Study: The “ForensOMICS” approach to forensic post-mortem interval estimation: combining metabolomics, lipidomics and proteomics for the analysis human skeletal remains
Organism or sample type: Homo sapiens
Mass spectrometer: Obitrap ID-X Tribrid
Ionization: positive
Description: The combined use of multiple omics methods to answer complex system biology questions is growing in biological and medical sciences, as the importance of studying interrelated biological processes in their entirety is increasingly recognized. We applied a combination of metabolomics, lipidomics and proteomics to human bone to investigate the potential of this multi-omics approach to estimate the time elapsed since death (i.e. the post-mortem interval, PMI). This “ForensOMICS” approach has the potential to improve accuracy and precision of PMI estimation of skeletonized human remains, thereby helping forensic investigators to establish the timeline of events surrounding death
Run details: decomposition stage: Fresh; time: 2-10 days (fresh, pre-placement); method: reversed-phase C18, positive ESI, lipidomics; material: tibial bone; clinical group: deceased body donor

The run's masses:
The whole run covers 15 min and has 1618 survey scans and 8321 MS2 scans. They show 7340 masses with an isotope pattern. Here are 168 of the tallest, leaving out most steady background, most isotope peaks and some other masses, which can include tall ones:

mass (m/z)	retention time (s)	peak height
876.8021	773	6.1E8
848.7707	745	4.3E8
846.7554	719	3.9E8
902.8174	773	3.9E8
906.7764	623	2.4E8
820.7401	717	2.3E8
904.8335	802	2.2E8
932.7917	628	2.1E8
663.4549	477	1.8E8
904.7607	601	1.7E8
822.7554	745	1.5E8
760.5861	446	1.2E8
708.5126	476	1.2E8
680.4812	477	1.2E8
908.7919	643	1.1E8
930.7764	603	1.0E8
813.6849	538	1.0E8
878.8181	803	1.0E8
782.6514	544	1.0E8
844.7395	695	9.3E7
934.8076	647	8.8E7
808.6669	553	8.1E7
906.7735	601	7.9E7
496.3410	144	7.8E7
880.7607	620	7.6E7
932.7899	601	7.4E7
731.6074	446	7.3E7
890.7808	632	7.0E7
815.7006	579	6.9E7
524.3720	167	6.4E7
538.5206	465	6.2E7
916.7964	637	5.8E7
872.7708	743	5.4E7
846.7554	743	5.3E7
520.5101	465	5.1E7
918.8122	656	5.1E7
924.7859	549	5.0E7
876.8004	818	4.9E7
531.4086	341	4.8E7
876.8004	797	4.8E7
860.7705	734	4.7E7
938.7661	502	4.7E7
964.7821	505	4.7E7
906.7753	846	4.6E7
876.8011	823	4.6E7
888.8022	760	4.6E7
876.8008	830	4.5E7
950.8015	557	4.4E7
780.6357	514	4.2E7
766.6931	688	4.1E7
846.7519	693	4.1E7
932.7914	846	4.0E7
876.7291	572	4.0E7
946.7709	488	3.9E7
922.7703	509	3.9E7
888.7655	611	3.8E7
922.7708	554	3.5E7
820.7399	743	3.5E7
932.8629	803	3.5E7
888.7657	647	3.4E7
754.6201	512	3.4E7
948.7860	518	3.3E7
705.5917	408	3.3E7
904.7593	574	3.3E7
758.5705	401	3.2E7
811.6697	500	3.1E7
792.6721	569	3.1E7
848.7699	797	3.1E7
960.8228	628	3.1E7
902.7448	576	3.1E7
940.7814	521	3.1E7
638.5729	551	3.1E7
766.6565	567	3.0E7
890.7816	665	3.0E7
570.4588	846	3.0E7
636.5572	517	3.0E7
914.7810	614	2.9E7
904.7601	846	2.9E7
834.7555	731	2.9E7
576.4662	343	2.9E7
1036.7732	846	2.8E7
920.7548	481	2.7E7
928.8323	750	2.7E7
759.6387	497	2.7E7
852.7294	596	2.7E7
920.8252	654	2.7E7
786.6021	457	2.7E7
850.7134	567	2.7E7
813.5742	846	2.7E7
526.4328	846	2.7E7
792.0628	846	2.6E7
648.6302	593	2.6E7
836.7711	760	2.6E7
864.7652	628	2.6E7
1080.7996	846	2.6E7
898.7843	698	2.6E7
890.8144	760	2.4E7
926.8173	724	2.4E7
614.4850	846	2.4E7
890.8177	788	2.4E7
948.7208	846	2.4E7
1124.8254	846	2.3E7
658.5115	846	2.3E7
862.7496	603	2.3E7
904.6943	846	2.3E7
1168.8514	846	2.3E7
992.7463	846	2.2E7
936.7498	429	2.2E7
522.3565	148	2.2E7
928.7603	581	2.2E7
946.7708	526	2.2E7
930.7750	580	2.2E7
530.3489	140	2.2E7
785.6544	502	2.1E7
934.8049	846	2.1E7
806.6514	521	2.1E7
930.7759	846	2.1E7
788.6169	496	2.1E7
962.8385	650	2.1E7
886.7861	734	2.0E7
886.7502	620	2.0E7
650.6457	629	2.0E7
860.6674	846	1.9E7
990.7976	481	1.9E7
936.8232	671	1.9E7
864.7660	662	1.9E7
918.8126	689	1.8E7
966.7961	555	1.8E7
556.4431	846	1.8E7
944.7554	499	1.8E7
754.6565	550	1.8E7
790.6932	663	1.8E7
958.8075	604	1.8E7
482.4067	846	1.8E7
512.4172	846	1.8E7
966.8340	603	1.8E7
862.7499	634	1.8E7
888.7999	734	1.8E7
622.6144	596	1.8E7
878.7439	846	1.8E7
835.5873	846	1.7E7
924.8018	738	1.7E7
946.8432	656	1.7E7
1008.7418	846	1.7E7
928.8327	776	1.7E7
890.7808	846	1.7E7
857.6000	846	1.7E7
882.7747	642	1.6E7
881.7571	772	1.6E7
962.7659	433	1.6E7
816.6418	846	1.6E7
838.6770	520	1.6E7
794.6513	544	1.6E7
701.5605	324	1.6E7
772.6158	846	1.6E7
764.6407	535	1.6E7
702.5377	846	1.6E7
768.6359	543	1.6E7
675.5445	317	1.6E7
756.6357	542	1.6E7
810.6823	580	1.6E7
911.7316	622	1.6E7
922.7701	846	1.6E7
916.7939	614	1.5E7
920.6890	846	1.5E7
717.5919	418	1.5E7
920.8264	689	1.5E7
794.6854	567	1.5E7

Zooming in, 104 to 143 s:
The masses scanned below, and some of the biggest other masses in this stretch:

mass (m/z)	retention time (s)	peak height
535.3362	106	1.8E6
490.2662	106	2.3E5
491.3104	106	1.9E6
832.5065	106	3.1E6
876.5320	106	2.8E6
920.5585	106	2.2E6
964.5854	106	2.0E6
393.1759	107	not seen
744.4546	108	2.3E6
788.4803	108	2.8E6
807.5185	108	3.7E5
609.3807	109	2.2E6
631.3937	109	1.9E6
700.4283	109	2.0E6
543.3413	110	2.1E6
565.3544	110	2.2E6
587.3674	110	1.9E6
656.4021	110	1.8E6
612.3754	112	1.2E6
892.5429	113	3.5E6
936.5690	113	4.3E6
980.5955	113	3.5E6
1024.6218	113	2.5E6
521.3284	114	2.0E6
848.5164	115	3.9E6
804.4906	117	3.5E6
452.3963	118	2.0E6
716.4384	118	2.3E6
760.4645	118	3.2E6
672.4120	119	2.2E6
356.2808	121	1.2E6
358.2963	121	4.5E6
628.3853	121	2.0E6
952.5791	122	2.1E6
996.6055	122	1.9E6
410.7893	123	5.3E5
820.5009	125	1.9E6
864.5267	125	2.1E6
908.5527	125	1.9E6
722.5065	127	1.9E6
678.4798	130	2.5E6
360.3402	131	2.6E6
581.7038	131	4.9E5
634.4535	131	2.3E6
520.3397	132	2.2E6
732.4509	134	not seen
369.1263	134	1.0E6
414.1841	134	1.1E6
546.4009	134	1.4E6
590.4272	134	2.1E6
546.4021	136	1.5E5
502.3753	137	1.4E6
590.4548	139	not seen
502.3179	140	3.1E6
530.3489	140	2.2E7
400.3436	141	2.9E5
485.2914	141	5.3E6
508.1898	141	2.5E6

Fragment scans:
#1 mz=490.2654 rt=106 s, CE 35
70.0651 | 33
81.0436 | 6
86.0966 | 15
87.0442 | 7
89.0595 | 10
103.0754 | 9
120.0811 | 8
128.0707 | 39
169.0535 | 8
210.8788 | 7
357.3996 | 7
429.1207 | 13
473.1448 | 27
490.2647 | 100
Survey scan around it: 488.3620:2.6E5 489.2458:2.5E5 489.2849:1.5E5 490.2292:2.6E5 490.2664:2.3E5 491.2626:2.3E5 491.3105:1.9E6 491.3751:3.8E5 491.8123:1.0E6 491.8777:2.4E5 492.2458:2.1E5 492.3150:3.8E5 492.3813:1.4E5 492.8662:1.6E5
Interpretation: Best ion formula, uncertain: C24H36N5O6+. A better scan would help confirm this. The spectrum may be mixed.
Assigned peaks:
70.0651 = C4H8N+
86.0966 = C5H12N+
87.0442 = C4H7O2+
103.0754 = C5H11O2+
120.0811 = C8H10N+
128.0707 = C6H10NO2+
490.2647 = C24H36N5O6+ precursor

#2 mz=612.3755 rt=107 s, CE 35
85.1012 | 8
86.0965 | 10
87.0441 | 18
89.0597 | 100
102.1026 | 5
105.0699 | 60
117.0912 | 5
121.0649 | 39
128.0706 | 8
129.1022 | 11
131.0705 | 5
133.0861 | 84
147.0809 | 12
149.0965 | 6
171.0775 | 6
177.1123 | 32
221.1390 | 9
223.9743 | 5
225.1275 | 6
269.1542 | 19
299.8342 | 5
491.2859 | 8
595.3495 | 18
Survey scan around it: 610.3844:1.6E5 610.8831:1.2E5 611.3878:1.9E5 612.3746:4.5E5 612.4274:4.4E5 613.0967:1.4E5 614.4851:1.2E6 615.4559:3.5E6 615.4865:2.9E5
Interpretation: C32H54NO10+; most likely C32H50O10 as [M+NH4]+. No structure assigned.
Assigned peaks:
85.1012 = C6H13+
87.0441 = C4H7O2+
89.0597 = C4H9O2+
105.0699 = C8H9+
117.0912 = C6H13O2+
121.0649 = C8H9O+
131.0705 = C6H11O3+
147.0809 = C10H11O+
149.0965 = C10H13O+
177.1123 = C8H17O4+
221.1390 = C10H21O5+
225.1275 = C16H17O+
269.1542 = C18H21O2+
491.2859 = C24H43O10+
595.3495 = C32H51O10+ (loss of NH3)
Ranked candidates for C32H50O10 [M+NH4]+:
9% CC(c1ccccc1)c1ccc(OCCOCCOCCOCCOCCOCCOCCOCCOCCO)cc1 (in silico)
3% OCCOCCOCCOCCOCCOCCOCCOCCOCCOc1ccccc1CCc1ccccc1 (in silico)
88% other

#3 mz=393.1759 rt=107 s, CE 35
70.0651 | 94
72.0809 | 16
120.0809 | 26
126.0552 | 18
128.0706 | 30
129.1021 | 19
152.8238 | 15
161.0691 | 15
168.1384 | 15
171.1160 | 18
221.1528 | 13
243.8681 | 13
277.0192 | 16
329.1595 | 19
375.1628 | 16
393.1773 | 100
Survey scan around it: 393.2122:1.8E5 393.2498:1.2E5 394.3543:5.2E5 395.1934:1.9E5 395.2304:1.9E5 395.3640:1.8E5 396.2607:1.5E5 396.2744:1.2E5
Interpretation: Best ion formula, uncertain: C18H25N4O6+. A better scan would help confirm this.
Assigned peaks:
70.0651 = C4H8N+
72.0809 = C4H10N+
120.0809 = C8H10N+
126.0552 = C6H8NO2+
128.0706 = C6H10NO2+
129.1021 = C6H13N2O+
168.1384 = C10H18NO+
171.1160 = C13H15+
221.1528 = C14H21O2+
329.1595 = C17H21N4O3+ (loss of CH2O2 + H2O)
393.1773 = C18H25N4O6+ precursor

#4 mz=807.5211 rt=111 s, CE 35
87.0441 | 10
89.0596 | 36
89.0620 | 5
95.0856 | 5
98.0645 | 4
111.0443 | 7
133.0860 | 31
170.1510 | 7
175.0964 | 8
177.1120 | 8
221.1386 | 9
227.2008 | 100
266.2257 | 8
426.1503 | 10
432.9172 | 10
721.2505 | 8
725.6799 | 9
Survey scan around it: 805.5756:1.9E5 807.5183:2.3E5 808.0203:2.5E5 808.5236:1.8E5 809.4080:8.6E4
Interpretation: Small ions: 111.0443 C6H7O2+, 95.0856 C7H11+, 89.0596 C4H9O2+, 87.0441 C4H7O2+. No confident formula. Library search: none. The spectrum may be mixed.

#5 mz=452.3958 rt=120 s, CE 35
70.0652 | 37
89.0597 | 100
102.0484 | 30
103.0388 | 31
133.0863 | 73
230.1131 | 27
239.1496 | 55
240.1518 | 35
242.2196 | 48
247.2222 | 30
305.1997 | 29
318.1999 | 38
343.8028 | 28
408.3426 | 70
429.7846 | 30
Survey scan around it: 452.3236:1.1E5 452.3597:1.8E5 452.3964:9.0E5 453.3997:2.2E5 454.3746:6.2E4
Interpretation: Best ion formula, uncertain: C24H54NO6+. The call may need more than this one scan.

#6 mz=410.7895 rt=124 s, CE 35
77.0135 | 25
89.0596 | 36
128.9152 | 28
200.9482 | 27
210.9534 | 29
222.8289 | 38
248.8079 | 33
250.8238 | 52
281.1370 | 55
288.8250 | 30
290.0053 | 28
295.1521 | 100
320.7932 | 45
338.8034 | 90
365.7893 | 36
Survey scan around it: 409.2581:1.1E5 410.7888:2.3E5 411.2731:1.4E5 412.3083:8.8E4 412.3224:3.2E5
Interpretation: Reads as inorganic or metal-containing ion.

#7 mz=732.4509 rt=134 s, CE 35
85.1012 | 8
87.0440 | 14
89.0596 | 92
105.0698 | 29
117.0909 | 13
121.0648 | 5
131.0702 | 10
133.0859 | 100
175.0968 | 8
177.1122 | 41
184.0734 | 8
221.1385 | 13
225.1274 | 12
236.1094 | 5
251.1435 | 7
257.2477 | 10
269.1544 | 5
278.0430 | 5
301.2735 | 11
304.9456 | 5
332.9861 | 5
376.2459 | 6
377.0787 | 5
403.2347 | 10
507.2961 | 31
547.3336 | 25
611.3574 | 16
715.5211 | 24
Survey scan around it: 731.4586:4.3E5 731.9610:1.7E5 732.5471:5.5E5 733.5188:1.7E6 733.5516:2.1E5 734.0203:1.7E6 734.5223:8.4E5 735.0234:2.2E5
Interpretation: Small ions: 131.0702 C6H11O3+, 121.0648 C8H9O+, 117.0909 C6H13O2+, 105.0698 C8H9+, 89.0596 C4H9O2+, 87.0440 C4H7O2+, 85.1012 C6H13+. No confident formula. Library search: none.

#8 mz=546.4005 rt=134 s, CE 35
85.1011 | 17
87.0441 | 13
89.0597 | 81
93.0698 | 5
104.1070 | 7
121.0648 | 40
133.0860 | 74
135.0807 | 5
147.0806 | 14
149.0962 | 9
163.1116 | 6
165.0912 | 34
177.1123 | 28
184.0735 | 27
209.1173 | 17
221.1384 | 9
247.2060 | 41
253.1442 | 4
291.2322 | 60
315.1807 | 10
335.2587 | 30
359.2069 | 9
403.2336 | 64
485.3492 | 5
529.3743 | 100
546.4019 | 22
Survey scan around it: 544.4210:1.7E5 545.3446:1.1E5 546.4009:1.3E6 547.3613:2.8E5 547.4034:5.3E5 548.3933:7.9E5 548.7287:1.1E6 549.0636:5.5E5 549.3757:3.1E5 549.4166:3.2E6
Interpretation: Ion formula C29H56NO8+; adduct and structure open.
Assigned peaks:
85.1011 = C6H13+
87.0441 = C4H7O2+
93.0698 = C7H9+
121.0648 = C8H9O+
135.0807 = C9H11O+
147.0806 = C10H11O+
149.0962 = C10H13O+
163.1116 = C11H15O+
165.0912 = C10H13O2+
209.1173 = C12H17O3+
247.2060 = C17H27O+
253.1442 = C14H21O4+
291.2322 = C19H31O2+
315.1807 = C16H27O6+
359.2069 = C18H31O7+
403.2336 = C20H35O8+
529.3743 = C29H53O8+ (loss of NH3)
546.4019 = C29H56NO8+ precursor

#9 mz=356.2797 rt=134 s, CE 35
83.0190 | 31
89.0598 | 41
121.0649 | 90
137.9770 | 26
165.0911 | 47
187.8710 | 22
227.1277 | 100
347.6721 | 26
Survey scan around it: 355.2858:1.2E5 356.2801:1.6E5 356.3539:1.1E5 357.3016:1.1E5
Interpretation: Likely CC(C)(C)CC(C)(C)c1ccc(OCCOCCOCCO)cc1 (C20H34O4, [M+NH4]+).
Assigned peaks:
121.0649 = C8H9O+
165.0911 = C10H13O2+
227.1277 = C12H19O4+
Ranked candidates for C20H34O4 [M+NH4]+:
71% CC(C)(C)CC(C)(C)c1ccc(OCCOCCOCCO)cc1
29% other

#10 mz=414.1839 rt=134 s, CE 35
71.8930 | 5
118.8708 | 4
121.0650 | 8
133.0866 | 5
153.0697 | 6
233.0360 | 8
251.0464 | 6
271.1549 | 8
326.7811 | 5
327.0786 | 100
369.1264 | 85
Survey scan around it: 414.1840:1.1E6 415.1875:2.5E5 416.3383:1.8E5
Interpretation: Mass differences fit C2H7N to 369.1264. Small ions: 121.0650 C8H9O+. No confident formula. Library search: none.

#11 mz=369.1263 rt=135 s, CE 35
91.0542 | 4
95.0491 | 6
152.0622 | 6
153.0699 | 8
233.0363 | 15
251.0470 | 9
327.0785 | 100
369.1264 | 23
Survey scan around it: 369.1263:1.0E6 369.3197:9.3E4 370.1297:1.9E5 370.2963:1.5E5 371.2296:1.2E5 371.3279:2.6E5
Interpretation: Ion formula C21H22O4P+; adduct and structure open.
Assigned peaks:
91.0542 = C7H7+
95.0491 = C6H7O+
153.0699 = C12H9+
233.0363 = C12H10O3P+
251.0470 = C12H12O4P+
327.0785 = C18H16O4P+ (loss of C3H6)
369.1264 = C21H22O4P+ precursor

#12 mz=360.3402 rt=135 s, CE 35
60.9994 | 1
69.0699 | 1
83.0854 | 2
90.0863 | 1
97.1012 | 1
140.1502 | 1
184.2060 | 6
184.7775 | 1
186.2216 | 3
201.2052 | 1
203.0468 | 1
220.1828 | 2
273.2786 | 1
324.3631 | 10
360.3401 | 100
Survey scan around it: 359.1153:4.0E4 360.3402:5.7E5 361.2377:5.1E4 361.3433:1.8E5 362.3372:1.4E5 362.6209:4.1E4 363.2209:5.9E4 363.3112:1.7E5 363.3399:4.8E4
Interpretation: Mass differences fit HCl to 324.3631. Small ions: 97.1012 C7H13+, 83.0854 C6H11+, 69.0699 C5H9+. No confident formula. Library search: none.

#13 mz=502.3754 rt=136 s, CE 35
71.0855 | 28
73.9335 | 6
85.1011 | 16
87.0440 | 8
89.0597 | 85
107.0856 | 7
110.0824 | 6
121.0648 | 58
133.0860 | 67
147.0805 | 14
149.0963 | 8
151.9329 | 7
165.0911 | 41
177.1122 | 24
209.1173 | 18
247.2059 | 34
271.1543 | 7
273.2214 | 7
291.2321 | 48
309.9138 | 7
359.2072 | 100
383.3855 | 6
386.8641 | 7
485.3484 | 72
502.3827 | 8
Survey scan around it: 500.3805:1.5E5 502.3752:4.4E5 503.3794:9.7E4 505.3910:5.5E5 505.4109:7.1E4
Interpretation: C27H52NO7+; most likely C27H48O7 as [M+NH4]+. No structure assigned.
Assigned peaks:
71.0855 = C5H11+
85.1011 = C6H13+
87.0440 = C4H7O2+
107.0856 = C8H11+
121.0648 = C8H9O+
147.0805 = C10H11O+
149.0963 = C10H13O+
165.0911 = C10H13O2+
209.1173 = C12H17O3+
247.2059 = C17H27O+
271.1543 = C14H23O5+
273.2214 = C19H29O+
359.2072 = C18H31O7+
485.3484 = C27H49O7+ (loss of NH3)
Ranked candidates for C27H48O7 [M+NH4]+:
21% CCCCCCC(C)(C)c1ccc(OCCOCCOCCOCCOCCOCCO)cc1
14% CCCCCCCCCc1ccc(OCCOCCOCCOCCOCCOCCO)cc1
65% other

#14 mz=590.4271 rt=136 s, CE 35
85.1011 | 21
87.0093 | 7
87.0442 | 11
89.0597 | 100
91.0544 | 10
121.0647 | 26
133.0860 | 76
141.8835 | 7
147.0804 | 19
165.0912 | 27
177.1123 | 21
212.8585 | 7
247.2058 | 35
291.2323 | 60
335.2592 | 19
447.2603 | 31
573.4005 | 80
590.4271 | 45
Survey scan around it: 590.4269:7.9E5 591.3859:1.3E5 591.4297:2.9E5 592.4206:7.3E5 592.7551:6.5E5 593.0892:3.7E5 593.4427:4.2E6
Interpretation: Tentatively CCCCCCCCCc1ccc(OCCOCCOCCOCCOCCOCCOCCOCCO)cc1 or a related isomer (C31H56O9, [M+NH4]+).
Assigned peaks:
85.1011 = C6H13+
87.0442 = C4H7O2+
91.0544 = C7H7+
121.0647 = C8H9O+
147.0804 = C10H11O+
165.0912 = C10H13O2+
247.2058 = C17H27O+
291.2323 = C19H31O2+
447.2603 = C22H39O9+
573.4005 = C31H57O9+ (loss of NH3)
590.4271 = C31H60NO9+ precursor
Ranked candidates for C31H56O9 [M+NH4]+:
42% CCCCCCCCCc1ccc(OCCOCCOCCOCCOCCOCCOCCOCCO)cc1
7% CCCCCCC(C)(C)c1ccc(OCCOCCOCCOCCOCCOCCOCCOCCO)cc1
3% CCC(C)CCC(CC)c1ccc(OCCOCCOCCOCCOCCOCCOCCOCCO)cc1
48% other

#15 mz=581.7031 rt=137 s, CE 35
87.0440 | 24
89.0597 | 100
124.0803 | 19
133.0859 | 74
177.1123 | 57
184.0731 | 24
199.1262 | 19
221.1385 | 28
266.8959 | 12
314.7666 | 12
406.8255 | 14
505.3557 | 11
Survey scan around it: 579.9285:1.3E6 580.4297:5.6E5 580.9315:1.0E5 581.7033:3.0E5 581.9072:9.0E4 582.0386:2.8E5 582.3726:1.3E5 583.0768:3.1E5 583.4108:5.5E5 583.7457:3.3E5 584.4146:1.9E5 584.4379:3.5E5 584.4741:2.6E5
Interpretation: Small ions: 89.0597 C4H9O2+, 87.0440 C4H7O2+. No confident formula. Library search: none. The spectrum may be mixed.

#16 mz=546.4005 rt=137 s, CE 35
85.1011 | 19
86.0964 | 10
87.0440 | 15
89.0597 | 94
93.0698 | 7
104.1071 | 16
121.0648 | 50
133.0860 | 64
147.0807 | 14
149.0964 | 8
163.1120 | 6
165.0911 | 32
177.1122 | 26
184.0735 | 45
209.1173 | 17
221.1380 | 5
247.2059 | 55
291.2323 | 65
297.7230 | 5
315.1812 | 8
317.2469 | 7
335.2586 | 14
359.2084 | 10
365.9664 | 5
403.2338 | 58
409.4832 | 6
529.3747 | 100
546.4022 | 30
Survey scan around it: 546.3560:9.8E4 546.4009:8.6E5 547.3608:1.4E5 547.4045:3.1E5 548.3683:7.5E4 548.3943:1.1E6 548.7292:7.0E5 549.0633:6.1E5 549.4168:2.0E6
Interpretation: Tentative formulas, best first: C29H56NO8+ 0.87. If C29H56NO8+: fragment formulas: 529.3747 C29H53O8+, 403.2338 C20H35O8+, 315.1812 C16H27O6+, 291.2323 C19H31O2+, 247.2059 C17H27O+, 209.1173 C12H17O3+, 165.0911 C10H13O2+, 163.1120 C11H15O+, 149.0964 C10H13O+, 147.0807 C10H11O+, 121.0648 C8H9O+, 93.0698 C7H9+, 87.0440 C4H7O2+, 85.1011 C6H13+. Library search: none.

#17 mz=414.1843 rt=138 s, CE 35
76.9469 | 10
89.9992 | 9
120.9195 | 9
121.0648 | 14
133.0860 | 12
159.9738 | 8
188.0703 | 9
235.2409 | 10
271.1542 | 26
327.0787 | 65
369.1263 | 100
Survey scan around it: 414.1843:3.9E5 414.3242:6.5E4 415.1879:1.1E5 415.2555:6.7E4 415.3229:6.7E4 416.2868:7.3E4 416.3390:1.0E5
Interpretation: Mass differences fit C2H7N to 369.1263. Small ions: 121.0648 C8H9O+. No confident formula. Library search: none.

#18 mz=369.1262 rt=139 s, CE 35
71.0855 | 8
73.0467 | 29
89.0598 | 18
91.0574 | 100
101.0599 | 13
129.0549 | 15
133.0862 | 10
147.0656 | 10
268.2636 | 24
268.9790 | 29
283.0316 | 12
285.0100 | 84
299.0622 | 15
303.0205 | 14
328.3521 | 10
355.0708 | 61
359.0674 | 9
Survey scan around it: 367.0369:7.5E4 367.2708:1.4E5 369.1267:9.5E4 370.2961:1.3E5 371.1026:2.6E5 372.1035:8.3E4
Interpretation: Reads as siloxane background ion.

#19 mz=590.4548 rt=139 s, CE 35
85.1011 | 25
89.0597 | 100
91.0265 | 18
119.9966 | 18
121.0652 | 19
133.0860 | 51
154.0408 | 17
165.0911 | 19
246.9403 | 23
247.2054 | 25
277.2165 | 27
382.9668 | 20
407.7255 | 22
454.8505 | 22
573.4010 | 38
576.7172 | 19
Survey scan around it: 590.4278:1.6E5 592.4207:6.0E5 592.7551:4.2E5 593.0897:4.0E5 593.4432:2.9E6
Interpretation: Small ions: 121.0652 C8H9O+, 89.0597 C4H9O2+, 85.1011 C6H13+. No confident formula. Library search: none.

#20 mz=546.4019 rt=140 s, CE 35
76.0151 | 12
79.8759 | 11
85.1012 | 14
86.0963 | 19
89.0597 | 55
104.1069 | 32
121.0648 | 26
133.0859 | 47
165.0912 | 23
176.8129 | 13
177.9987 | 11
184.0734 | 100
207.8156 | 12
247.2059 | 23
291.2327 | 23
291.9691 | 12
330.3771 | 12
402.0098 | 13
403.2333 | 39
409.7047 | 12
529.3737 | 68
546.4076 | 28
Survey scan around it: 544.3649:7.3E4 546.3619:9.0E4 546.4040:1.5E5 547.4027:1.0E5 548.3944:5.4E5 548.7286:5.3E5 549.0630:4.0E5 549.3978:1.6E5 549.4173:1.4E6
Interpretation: Mass differences fit NH3 to 529.3737. Small ions: 165.0912 C10H13O2+, 121.0648 C8H9O+, 104.1069 C5H14NO+, 89.0597 C4H9O2+, 86.0963 C5H12N+, 85.1012 C6H13+. No confident formula. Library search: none.

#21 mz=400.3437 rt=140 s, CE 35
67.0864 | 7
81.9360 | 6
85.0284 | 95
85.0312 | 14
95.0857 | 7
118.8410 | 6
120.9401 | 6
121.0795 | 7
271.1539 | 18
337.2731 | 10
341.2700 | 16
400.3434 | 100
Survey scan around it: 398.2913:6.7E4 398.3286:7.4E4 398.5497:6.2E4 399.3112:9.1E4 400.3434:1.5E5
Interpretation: Ion formula C23H46NO4+; adduct and structure open. A better scan would help confirm this.
Assigned peaks:
85.0284 = C4H5O2+
95.0857 = C7H11+
337.2731 = C21H37O3+
400.3434 = C23H46NO4+ precursor

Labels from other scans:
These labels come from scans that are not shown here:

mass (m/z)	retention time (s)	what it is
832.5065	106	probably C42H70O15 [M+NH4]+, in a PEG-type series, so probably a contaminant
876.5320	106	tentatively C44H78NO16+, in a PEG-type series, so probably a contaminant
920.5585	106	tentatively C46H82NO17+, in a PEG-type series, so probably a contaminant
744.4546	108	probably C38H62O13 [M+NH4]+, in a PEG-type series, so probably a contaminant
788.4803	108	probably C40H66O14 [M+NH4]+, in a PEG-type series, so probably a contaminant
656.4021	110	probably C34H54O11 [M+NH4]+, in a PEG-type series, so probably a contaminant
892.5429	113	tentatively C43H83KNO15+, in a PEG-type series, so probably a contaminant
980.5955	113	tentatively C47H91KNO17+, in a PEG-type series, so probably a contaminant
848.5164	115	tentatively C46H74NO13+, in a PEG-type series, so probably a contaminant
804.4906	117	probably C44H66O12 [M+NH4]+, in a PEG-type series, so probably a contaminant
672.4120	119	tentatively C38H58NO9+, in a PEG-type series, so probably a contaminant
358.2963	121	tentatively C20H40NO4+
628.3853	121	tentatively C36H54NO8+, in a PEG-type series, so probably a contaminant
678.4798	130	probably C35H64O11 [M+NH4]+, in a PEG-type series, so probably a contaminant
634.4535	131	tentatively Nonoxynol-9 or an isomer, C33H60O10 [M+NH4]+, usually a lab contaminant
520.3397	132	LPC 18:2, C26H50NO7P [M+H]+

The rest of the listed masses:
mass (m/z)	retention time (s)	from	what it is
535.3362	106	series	likely an ethoxylated polymer, in a series with steps of C2H4O
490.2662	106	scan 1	tentatively C24H36N5O6+ (the spectrum may be mixed)
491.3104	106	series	likely an ethoxylated polymer, in a series with steps of C2H4O
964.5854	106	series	likely an ethoxylated polymer, in a series with steps of C2H4O
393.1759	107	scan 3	tentatively C18H25N4O6+ (not in the survey scan, so doubtful)
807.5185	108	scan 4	not assigned
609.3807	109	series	likely an ethoxylated polymer, in a series with steps of C2H4O
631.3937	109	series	likely an ethoxylated polymer, in a series with steps of C2H4O
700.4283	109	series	likely an ethoxylated polymer, in a series with steps of C2H4O
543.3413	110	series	likely an ethoxylated polymer, in a series with steps of C2H4O
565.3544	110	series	likely an ethoxylated polymer, in a series with steps of C2H4O
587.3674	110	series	likely an ethoxylated polymer, in a series with steps of C2H4O
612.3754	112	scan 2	probably C32H50O10 [M+NH4]+, in a PEG-type series, so probably a contaminant
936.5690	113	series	likely an ethoxylated polymer, in a series with steps of C2H4O
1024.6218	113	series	likely an ethoxylated polymer, in a series with steps of C2H4O
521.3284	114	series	likely an ethoxylated polymer, in a series with steps of C2H4O
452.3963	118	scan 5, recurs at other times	tentatively C24H54NO6+ (perhaps background, or a peak's tail)
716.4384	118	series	likely an ethoxylated polymer, in a series with steps of C2H4O
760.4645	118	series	likely an ethoxylated polymer, in a series with steps of C2H4O
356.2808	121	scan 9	likely CC(C)(C)CC(C)(C)c1ccc(OCCOCCOCCO)cc1, C20H34O4 [M+NH4]+, usually a lab contaminant
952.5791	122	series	likely an ethoxylated polymer, in a series with steps of C2H4O
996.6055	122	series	likely an ethoxylated polymer, in a series with steps of C2H4O
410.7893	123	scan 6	probably an inorganic or metal-containing ion
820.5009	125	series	likely an ethoxylated polymer, in a series with steps of C2H4O
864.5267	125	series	likely an ethoxylated polymer, in a series with steps of C2H4O
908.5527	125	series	likely an ethoxylated polymer, in a series with steps of C2H4O
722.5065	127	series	likely an ethoxylated polymer, in a series with steps of C2H4O
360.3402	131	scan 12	not assigned
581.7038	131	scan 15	not assigned
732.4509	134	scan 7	not assigned
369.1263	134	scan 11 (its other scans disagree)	C21H22O4P+
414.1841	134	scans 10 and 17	not assigned
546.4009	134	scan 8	C29H56NO8+, in a PEG-type series, so probably a contaminant
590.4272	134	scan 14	tentatively CCCCCCCCCc1ccc(OCCOCCOCCOCCOCCOCCOCCOCCO)cc1 or an isomer, C31H56O9 [M+NH4]+, usually a lab contaminant
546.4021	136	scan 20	not assigned
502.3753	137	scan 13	probably C27H48O7 [M+NH4]+, in a PEG-type series, so probably a contaminant
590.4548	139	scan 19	not assigned
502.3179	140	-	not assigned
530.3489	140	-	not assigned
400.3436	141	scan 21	probably C23H46NO4+
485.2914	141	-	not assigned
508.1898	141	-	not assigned